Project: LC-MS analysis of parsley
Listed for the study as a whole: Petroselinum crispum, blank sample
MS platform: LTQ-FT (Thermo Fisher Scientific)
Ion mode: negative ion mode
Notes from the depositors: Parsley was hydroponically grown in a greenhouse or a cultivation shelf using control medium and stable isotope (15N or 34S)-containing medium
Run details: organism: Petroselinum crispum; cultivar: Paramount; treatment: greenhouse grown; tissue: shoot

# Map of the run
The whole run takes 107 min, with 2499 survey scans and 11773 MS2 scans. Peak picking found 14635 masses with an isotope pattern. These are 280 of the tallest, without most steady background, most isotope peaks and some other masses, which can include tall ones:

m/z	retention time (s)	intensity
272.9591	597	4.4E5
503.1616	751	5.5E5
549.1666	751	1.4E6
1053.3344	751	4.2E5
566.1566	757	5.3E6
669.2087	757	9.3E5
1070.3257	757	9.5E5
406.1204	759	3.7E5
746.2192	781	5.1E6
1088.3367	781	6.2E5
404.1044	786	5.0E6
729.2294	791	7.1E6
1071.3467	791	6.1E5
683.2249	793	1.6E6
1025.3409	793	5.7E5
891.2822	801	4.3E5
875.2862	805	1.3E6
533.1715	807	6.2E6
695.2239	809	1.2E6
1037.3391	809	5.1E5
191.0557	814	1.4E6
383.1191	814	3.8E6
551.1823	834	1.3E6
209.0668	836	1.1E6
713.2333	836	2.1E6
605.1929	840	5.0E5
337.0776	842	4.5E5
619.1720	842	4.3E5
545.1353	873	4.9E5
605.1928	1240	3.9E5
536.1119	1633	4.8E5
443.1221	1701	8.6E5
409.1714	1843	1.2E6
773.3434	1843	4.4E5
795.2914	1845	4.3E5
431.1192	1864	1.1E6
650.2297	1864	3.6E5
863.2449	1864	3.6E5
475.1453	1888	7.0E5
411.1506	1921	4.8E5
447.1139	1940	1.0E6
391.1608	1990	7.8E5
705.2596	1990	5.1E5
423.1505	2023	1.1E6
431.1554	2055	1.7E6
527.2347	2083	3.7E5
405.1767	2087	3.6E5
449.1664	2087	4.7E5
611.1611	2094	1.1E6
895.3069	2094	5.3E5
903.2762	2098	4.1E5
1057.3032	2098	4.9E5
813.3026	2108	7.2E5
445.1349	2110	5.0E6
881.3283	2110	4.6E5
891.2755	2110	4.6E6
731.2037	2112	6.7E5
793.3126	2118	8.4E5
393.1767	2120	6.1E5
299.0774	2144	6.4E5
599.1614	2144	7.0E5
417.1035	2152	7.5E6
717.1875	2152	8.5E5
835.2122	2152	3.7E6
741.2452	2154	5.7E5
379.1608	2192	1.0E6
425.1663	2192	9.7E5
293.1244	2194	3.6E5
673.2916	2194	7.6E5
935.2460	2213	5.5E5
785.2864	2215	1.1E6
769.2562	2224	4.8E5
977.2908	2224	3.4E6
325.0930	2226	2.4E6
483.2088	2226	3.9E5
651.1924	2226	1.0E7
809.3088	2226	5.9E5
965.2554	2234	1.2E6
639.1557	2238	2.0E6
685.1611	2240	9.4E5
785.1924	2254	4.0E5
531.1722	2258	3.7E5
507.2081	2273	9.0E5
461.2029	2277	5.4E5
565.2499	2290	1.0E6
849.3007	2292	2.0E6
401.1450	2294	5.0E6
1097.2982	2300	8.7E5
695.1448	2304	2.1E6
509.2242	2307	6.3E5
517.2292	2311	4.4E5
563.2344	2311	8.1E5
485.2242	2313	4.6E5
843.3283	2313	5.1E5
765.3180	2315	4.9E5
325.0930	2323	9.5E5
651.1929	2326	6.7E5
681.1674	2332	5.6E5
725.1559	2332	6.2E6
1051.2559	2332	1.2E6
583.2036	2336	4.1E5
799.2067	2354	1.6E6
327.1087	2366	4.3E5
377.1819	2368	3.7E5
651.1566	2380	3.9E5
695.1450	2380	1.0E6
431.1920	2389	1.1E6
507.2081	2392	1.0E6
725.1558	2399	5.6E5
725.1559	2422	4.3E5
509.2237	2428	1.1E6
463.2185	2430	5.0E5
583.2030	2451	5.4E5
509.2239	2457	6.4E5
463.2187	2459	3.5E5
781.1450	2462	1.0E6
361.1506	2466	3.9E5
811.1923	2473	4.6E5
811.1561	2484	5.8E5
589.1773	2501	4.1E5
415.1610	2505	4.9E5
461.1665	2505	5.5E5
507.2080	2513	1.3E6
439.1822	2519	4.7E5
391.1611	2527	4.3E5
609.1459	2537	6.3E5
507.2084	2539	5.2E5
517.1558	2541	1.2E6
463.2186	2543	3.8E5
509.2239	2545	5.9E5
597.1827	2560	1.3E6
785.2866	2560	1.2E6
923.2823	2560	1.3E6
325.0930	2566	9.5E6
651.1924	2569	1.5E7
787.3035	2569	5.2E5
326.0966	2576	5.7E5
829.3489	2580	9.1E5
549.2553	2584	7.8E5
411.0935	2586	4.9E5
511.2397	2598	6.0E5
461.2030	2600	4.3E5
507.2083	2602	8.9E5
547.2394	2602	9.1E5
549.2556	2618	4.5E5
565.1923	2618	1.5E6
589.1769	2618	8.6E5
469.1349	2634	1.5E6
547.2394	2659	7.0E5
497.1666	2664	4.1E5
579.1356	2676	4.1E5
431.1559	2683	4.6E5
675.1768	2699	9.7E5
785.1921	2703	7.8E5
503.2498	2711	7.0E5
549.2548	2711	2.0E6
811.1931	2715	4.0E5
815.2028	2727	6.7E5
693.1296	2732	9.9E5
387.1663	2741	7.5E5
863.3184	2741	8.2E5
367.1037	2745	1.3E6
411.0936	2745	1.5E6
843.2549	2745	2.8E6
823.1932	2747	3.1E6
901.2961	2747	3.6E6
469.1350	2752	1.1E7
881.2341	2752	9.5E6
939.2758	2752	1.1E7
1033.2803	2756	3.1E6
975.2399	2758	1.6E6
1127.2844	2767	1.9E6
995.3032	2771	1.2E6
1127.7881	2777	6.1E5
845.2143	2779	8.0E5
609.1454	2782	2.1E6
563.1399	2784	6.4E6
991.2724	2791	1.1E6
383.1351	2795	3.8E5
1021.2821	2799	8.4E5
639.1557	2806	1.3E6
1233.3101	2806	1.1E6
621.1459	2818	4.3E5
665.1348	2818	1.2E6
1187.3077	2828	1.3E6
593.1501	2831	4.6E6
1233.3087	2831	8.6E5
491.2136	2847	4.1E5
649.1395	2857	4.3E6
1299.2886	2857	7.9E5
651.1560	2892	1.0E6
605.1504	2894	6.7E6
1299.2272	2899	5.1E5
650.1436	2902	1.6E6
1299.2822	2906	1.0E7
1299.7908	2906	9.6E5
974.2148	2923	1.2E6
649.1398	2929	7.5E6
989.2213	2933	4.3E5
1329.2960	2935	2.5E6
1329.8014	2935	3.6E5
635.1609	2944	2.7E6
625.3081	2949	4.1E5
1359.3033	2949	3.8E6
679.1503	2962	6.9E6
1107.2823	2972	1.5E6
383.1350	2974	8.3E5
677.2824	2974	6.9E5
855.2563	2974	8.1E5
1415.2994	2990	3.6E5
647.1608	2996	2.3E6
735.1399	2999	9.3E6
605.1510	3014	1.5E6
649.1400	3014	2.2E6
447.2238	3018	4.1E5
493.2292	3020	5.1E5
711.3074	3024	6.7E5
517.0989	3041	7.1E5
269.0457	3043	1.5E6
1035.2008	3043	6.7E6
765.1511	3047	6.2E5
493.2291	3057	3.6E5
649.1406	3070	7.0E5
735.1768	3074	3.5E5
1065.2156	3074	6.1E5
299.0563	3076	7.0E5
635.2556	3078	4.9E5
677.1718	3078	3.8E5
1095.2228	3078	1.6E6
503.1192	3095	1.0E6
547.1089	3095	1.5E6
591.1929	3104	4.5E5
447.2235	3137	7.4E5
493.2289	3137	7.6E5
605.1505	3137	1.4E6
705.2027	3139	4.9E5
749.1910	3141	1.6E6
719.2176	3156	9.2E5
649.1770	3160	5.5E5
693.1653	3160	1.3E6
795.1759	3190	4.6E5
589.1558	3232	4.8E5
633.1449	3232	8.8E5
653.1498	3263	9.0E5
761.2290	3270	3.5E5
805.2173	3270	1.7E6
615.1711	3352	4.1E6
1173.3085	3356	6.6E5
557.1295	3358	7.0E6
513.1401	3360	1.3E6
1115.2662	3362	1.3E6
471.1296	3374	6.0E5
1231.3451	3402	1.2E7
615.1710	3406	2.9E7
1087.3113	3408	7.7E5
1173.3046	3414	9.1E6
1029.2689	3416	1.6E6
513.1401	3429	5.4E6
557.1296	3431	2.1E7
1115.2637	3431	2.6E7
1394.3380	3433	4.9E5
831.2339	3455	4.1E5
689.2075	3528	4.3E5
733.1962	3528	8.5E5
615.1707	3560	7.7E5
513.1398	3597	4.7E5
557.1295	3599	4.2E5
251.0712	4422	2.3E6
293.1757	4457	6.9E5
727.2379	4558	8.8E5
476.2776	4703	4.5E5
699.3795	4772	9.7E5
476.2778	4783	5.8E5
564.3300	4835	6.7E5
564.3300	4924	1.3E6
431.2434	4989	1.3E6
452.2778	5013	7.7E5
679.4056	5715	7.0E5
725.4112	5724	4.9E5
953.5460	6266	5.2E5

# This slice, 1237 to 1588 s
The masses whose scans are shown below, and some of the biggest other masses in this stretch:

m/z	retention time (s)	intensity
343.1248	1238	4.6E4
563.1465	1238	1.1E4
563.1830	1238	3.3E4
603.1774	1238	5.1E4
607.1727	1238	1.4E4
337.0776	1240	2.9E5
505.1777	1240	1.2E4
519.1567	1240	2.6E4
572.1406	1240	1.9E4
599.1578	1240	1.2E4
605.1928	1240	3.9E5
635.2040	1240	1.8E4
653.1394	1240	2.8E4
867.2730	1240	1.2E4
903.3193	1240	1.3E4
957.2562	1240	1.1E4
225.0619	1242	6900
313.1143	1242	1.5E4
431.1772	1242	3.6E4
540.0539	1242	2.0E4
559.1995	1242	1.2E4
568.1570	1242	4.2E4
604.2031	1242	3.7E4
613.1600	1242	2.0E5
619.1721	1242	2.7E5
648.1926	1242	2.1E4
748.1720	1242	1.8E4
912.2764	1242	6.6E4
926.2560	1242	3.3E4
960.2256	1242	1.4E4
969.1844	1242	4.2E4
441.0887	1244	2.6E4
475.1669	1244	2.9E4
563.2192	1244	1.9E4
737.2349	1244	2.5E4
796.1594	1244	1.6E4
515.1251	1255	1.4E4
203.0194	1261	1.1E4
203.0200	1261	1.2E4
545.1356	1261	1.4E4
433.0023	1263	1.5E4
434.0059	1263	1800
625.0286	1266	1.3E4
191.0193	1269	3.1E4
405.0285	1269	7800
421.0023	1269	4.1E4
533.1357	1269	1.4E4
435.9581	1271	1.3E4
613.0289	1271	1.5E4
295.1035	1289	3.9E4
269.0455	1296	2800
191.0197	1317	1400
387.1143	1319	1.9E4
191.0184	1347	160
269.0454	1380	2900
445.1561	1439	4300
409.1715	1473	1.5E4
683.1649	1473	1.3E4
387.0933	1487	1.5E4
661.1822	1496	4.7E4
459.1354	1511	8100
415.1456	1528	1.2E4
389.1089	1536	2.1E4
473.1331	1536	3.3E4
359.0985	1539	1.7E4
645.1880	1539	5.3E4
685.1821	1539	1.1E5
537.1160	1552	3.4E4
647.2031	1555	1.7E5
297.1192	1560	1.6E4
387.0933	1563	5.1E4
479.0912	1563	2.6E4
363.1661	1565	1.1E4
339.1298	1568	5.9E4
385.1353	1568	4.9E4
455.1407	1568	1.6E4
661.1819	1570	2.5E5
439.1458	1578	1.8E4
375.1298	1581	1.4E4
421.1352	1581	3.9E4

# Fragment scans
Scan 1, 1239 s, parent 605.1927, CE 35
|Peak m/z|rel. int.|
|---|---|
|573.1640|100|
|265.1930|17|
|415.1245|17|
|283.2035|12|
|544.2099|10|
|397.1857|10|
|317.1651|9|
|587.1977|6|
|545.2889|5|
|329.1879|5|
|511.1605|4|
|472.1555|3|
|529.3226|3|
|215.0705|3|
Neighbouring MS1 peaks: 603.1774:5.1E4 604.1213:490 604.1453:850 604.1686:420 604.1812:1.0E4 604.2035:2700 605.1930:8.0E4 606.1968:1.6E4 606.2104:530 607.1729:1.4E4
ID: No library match. Ranked ion formulas (unconfirmed): C26H39O12P2- 0.78. Top candidate: [M-H]- of C26H40O12P2. If C26H39O12P2-: fragment formulas: 573.1640 C25H35O11P2-, 329.1879 C17H30O4P-, 317.1651 C12H31O5P2-, 283.2035 C13H32O4P-, 265.1930 C13H30O3P-.

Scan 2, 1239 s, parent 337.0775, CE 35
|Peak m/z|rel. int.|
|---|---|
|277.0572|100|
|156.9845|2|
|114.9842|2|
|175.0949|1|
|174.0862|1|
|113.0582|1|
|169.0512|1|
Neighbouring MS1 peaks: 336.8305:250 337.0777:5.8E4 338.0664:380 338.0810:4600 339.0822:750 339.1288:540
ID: Ion formula probably C12H17O11-.
Annotated peaks: 277.0572 C10H13O9- loss of C2H4O2

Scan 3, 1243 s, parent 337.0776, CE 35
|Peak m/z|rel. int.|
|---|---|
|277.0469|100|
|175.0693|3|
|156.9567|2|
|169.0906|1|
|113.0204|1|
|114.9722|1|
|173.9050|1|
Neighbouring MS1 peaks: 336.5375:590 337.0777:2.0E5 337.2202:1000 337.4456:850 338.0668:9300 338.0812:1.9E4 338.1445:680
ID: Composition C12H17O11-; not identified further. A better scan would help confirm this. Much of the strong signal is not assigned to this ion.

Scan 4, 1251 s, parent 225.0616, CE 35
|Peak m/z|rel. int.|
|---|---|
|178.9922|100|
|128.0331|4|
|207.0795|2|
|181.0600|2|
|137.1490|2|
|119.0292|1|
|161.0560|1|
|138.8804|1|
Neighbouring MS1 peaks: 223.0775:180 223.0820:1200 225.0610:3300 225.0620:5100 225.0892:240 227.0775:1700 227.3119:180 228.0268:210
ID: Ion formula probably C7H13O8-. Much of the strong signal is not assigned to this ion.

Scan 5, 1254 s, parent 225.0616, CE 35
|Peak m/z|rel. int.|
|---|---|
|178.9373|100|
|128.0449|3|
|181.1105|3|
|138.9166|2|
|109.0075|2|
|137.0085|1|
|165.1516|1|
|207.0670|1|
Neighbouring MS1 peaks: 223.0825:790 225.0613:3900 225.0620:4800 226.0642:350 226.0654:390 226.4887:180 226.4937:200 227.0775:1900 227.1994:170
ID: Ion formula probably C7H13O8-. Much of the strong signal is not assigned to this ion.

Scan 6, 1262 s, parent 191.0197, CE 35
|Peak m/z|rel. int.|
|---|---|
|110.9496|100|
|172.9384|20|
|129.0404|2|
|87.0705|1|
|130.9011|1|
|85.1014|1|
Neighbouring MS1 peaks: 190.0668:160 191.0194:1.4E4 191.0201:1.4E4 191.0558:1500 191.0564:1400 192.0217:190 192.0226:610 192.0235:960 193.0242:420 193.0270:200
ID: Ion formula probably C6H7O7-. Much of the strong signal is not assigned to this ion. The spectrum may be mixed.

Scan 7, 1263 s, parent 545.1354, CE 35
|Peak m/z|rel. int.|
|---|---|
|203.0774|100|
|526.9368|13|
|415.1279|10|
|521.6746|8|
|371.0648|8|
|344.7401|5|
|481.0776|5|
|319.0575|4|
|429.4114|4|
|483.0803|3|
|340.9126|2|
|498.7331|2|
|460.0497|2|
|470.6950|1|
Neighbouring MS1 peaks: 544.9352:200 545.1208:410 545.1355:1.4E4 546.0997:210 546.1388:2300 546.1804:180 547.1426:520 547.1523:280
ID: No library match. Ranked ion formulas (unconfirmed): C33H22FN2O3S- 0.24.

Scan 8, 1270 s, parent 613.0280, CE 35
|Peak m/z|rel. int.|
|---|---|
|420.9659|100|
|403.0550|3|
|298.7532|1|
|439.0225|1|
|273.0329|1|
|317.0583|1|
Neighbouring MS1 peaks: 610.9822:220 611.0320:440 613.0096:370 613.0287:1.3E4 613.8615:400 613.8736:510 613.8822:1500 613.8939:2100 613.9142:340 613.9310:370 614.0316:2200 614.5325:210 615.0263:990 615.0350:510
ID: Reads as inorganic or metal-containing ion.

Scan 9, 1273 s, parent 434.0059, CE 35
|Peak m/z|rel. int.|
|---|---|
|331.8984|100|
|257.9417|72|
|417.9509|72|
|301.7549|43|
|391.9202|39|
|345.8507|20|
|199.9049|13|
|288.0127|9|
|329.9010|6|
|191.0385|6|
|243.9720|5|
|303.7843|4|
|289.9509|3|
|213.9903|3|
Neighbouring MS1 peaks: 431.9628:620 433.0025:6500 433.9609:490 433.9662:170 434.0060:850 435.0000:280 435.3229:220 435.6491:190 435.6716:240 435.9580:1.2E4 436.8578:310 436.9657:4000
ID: Reads as inorganic or metal-containing ion.

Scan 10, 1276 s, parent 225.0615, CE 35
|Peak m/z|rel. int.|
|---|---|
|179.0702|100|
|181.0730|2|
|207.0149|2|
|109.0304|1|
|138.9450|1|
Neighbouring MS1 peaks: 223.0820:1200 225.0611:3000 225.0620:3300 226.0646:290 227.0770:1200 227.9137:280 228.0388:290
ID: Ion formula probably C7H13O8-. A better scan would help confirm this. Much of the strong signal is not assigned to this ion.

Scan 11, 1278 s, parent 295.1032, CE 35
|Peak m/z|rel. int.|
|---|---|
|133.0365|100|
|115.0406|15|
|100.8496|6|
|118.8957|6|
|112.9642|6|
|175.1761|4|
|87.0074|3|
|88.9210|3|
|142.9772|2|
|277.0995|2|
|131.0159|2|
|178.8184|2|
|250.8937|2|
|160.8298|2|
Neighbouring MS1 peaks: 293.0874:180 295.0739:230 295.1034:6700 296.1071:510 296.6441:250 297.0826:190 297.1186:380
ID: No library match. No formula scored well. Neutral losses: C6H12O6 to 115.0406.

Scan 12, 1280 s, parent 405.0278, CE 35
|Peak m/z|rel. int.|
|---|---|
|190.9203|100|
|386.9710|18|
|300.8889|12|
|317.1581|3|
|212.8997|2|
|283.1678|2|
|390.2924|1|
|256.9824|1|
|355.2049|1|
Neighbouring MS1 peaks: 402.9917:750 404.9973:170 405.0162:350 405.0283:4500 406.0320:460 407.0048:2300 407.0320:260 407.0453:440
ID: Reads as inorganic or metal-containing ion.

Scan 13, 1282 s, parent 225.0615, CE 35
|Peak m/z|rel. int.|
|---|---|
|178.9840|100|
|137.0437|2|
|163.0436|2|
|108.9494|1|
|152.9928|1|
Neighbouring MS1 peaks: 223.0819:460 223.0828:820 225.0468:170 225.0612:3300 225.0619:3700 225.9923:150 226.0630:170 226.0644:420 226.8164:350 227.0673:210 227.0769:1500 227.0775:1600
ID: Ion formula probably C7H13O8-. A better scan would help confirm this. Much of the strong signal is not assigned to this ion. The spectrum may be mixed.

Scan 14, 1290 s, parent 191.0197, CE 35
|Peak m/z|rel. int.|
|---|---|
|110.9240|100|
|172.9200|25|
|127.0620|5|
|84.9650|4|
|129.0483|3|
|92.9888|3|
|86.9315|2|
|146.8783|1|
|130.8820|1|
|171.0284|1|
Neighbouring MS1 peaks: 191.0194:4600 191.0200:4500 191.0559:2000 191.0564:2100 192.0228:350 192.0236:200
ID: Ion formula probably C6H7O7-. Much of the strong signal is not assigned to this ion. The spectrum may be mixed.

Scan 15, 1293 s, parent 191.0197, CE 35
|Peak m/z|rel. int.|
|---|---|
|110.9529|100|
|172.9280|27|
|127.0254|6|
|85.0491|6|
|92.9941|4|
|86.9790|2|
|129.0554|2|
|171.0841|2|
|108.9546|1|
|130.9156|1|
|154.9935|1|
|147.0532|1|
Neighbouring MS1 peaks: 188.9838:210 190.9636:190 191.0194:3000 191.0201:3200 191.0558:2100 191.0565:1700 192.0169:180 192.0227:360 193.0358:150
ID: Reads as inorganic or metal-containing ion. The spectrum may be mixed.

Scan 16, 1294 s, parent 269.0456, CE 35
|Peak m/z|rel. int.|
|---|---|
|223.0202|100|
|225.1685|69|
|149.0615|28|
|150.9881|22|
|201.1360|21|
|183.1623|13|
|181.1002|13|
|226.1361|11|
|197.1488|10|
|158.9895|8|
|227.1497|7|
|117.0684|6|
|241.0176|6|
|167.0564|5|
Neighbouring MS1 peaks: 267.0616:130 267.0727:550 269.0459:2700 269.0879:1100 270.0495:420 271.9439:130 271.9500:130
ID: Ion formula probably C15H9O5-. Much of the strong signal is not assigned to this ion.

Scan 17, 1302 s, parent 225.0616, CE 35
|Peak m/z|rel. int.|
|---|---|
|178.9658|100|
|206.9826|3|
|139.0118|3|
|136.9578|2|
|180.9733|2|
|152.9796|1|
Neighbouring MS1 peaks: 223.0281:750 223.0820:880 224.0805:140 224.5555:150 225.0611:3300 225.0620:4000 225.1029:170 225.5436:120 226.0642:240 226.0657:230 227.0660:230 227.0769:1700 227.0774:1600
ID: Ion formula probably C7H13O8-. Much of the strong signal is not assigned to this ion.

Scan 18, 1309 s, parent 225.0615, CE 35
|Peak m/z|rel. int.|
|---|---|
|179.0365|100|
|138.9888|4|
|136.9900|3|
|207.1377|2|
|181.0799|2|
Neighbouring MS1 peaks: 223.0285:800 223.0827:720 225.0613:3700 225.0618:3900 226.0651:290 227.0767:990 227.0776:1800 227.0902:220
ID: Ion formula probably C7H13O8-. Much of the strong signal is not assigned to this ion. The spectrum may be mixed.

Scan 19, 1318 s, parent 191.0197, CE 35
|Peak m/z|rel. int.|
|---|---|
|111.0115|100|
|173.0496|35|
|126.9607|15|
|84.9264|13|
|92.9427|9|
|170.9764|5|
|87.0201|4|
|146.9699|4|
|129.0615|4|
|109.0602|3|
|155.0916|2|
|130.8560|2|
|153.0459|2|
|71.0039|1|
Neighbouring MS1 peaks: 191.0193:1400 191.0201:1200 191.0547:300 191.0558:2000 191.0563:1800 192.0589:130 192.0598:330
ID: C6H7O7-; most likely C6H8O7 as [M-H]-. No structure assigned. Much of the strong signal is not assigned to this ion. The spectrum may be mixed.

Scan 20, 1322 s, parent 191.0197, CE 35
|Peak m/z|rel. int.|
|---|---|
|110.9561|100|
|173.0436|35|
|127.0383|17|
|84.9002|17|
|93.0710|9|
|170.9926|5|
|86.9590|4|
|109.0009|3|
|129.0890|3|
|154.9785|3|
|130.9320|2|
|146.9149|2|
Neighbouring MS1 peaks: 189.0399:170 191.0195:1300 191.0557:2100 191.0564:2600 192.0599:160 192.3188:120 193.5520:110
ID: Ion formula probably C6H7O7-. A better scan would help confirm this. Much of the strong signal is not assigned to this ion. The spectrum may be mixed.

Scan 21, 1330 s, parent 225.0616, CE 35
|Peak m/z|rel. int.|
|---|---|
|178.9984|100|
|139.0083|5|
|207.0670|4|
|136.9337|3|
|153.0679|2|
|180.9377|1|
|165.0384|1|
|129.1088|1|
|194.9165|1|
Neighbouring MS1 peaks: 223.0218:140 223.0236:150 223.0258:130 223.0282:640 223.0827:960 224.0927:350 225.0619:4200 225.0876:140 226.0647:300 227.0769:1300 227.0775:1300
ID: Ion formula probably C7H13O8-. A better scan would help confirm this. Much of the strong signal is not assigned to this ion.

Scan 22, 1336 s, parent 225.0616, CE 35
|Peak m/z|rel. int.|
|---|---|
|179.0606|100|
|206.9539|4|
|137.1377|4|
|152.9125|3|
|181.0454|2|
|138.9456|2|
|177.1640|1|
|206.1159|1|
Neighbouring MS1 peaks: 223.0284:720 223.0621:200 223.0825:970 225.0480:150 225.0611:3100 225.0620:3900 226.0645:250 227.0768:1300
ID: Composition C7H13O8-; not identified further. Much of the strong signal is not assigned to this ion.

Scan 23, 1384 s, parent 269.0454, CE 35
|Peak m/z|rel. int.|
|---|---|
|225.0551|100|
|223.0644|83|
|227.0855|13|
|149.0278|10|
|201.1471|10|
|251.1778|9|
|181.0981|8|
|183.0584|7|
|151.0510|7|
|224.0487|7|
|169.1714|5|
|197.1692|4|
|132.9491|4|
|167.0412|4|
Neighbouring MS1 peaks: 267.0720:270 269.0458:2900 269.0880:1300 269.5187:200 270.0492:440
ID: Composition C15H9O5-; not identified further.
Annotated peaks: 225.0551 C14H9O3- loss of CO2

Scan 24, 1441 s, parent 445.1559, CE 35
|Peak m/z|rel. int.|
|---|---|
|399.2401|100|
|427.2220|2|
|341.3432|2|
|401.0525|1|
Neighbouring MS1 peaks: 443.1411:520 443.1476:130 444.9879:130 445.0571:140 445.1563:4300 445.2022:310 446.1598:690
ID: Ion formula probably C16H29O14-. A better scan would help confirm this. Much of the strong signal is not assigned to this ion.

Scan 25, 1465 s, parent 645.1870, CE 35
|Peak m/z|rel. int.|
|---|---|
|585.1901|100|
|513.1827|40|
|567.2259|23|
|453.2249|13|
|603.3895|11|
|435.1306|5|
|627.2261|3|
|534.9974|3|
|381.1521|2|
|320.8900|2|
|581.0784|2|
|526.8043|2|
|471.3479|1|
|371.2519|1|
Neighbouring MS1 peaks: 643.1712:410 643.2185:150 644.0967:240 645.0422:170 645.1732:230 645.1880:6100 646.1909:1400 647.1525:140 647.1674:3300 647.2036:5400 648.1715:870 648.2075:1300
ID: Ion C32H32F3N2O7S-; neutral C32H33F3N2O7S, RDBE 16; structure open.
Annotated peaks: 435.1306 C19H25F2O7S-; 567.2259 C32H32F3NO5-•

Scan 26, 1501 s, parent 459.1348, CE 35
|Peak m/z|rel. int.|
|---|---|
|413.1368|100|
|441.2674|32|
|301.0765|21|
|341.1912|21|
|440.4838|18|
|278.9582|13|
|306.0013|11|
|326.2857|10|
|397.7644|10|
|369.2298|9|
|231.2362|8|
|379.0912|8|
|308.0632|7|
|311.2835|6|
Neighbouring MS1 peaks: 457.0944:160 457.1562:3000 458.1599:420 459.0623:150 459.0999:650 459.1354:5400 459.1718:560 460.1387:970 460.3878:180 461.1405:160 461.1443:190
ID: Ion formula probably C16H27O15-. Much of the strong signal is not assigned to this ion.

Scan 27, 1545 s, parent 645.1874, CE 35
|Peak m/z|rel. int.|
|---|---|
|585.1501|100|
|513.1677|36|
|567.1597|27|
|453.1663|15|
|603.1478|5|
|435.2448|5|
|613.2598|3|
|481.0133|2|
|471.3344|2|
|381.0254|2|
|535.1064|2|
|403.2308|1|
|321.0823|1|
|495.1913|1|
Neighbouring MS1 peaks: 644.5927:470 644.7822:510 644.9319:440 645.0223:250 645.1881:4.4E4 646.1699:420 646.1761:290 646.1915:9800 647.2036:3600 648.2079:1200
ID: C32H32F3N2O7S- fits the precursor's mass; [M-H]- of C32H33F3N2O7S. Structure not assigned.
Annotated peaks: 585.1501 C29H27F2N2O7S- loss of C3H5F

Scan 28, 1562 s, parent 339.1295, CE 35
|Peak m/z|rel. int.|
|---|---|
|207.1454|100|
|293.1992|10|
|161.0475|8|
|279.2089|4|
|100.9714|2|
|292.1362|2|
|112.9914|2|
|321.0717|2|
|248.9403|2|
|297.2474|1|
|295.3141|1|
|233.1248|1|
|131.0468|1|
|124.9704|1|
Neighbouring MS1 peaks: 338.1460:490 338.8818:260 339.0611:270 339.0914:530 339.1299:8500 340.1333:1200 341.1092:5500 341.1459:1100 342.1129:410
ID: Ion formula probably C13H23O10-. Another ion of the same compound would help confirm this. Much of the strong signal is not assigned to this ion.

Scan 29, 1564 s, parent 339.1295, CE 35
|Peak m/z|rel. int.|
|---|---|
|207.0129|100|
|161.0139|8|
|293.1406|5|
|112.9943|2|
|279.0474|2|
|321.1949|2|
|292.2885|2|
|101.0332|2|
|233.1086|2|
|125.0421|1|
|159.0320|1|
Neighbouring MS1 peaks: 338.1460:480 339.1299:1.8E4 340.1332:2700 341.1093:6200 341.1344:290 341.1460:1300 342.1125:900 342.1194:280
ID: Ion formula probably C13H23O10-. Another ion of the same compound would help confirm this.

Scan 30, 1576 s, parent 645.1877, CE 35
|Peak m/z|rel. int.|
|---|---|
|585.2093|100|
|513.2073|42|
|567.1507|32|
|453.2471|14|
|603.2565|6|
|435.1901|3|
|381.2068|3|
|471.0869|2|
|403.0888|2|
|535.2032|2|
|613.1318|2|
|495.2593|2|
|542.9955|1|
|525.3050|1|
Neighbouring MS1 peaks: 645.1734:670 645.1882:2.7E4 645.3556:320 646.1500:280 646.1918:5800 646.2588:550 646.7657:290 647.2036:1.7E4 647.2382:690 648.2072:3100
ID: Formula C32H33F3N2O7S ([M-H]-), rings plus double bonds: 16. No structure assigned.
Annotated peaks: 453.2471 C31H32FNO-•; 567.1507 C30H24F3NO7-•; 585.2093 C32H32F3O7- loss of N2S

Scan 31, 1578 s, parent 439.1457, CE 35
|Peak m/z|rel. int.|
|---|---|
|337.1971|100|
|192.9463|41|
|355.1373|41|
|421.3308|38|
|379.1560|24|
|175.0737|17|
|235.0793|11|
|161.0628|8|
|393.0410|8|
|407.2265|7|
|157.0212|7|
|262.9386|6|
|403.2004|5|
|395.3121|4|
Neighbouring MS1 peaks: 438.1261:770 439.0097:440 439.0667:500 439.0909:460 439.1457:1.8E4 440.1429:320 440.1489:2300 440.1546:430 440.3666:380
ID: Ion formula probably C17H27O13-. A better scan would help confirm this. Much of the strong signal is not assigned to this ion.

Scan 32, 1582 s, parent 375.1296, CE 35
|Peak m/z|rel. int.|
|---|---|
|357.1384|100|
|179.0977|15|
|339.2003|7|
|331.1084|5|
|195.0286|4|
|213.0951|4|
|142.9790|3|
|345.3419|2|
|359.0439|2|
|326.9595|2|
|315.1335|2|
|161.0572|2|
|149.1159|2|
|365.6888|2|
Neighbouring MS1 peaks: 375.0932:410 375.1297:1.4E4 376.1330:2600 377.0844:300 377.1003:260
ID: Composition C16H23O10-; not identified further. Another ion of the same compound would help confirm this. Much of the strong signal is not assigned to this ion.

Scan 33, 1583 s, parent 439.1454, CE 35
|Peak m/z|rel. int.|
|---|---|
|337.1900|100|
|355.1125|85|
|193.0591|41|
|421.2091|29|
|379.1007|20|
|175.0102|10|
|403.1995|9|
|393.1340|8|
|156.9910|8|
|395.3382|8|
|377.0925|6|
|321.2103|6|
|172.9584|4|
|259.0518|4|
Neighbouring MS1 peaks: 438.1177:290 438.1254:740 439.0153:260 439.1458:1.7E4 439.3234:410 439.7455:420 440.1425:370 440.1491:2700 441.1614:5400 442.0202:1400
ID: Ion formula probably C17H27O13-. A better scan would help confirm this. Much of the strong signal is not assigned to this ion.

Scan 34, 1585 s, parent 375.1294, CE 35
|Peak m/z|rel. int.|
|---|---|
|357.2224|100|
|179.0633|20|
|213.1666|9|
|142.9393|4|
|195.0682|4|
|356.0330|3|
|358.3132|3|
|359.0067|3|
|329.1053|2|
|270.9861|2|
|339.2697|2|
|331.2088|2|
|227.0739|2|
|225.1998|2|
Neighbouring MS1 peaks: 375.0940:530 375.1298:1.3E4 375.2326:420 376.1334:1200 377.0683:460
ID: Composition C16H23O10-; not identified further. Another ion of the same compound would help confirm this. Much of the strong signal is not assigned to this ion.

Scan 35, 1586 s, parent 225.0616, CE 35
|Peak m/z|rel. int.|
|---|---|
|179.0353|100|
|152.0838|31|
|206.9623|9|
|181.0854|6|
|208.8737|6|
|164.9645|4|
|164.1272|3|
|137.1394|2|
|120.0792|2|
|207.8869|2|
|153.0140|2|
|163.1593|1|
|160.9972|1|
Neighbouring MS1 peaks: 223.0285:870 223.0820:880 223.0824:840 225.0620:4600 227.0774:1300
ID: Ion formula probably C7H13O8-. A better scan would help confirm this. Much of the strong signal is not assigned to this ion.

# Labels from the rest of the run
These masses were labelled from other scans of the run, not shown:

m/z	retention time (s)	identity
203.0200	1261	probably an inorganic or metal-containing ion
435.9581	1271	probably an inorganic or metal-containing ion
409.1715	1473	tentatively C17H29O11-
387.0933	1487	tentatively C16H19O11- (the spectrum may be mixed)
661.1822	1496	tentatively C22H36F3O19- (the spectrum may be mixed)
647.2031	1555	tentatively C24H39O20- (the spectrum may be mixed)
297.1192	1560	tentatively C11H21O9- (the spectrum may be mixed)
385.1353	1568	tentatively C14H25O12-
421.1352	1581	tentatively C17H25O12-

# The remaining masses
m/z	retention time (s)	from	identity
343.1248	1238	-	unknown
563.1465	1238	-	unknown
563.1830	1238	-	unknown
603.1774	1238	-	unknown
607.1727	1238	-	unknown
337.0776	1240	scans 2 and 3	tentatively C12H17O11-
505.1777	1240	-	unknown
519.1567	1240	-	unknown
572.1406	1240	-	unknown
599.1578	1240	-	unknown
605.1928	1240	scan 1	unknown
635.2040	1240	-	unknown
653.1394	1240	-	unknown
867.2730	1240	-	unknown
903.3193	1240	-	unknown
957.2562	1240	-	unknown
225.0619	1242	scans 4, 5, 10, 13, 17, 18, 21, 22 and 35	tentatively C7H13O8- (the spectrum may be mixed)
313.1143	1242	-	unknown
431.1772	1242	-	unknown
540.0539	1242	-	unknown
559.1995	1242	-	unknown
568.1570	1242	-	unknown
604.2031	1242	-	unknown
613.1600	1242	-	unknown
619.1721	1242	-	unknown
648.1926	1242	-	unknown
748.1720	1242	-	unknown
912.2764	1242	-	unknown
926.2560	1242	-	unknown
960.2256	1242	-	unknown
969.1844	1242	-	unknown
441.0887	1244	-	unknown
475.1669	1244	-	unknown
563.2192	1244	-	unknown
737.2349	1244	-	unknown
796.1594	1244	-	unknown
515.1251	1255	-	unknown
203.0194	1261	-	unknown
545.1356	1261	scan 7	unknown
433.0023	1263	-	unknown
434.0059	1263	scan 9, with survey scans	probably an isotope peak of 433.0023
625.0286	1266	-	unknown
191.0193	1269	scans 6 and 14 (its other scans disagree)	tentatively C6H7O7- (the spectrum may be mixed)
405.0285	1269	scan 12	probably an inorganic or metal-containing ion
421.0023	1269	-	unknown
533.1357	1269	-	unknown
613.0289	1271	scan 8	probably an inorganic or metal-containing ion
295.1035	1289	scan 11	unknown
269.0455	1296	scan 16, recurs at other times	tentatively C15H9O5- (the spectrum may be mixed) (perhaps background, or a peak's tail)
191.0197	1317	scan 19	probably C6H8O7 [M-H]- (the spectrum may be mixed)
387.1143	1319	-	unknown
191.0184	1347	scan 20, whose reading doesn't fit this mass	unknown
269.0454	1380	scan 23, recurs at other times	C15H9O5- (perhaps background, or a peak's tail)
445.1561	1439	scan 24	tentatively C16H29O14- (the spectrum may be mixed)
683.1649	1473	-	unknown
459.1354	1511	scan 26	tentatively C16H27O15- (the spectrum may be mixed)
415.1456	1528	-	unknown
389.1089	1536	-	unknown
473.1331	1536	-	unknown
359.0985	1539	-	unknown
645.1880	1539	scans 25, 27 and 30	probably C32H33F3N2O7S [M-H]-
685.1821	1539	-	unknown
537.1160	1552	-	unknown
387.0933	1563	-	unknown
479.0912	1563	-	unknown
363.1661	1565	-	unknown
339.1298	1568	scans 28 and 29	tentatively C13H23O10- (the spectrum may be mixed)
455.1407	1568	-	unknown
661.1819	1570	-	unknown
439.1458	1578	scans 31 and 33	tentatively C17H27O13- (the spectrum may be mixed)
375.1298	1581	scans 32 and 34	probably C16H23O10- (the spectrum may be mixed)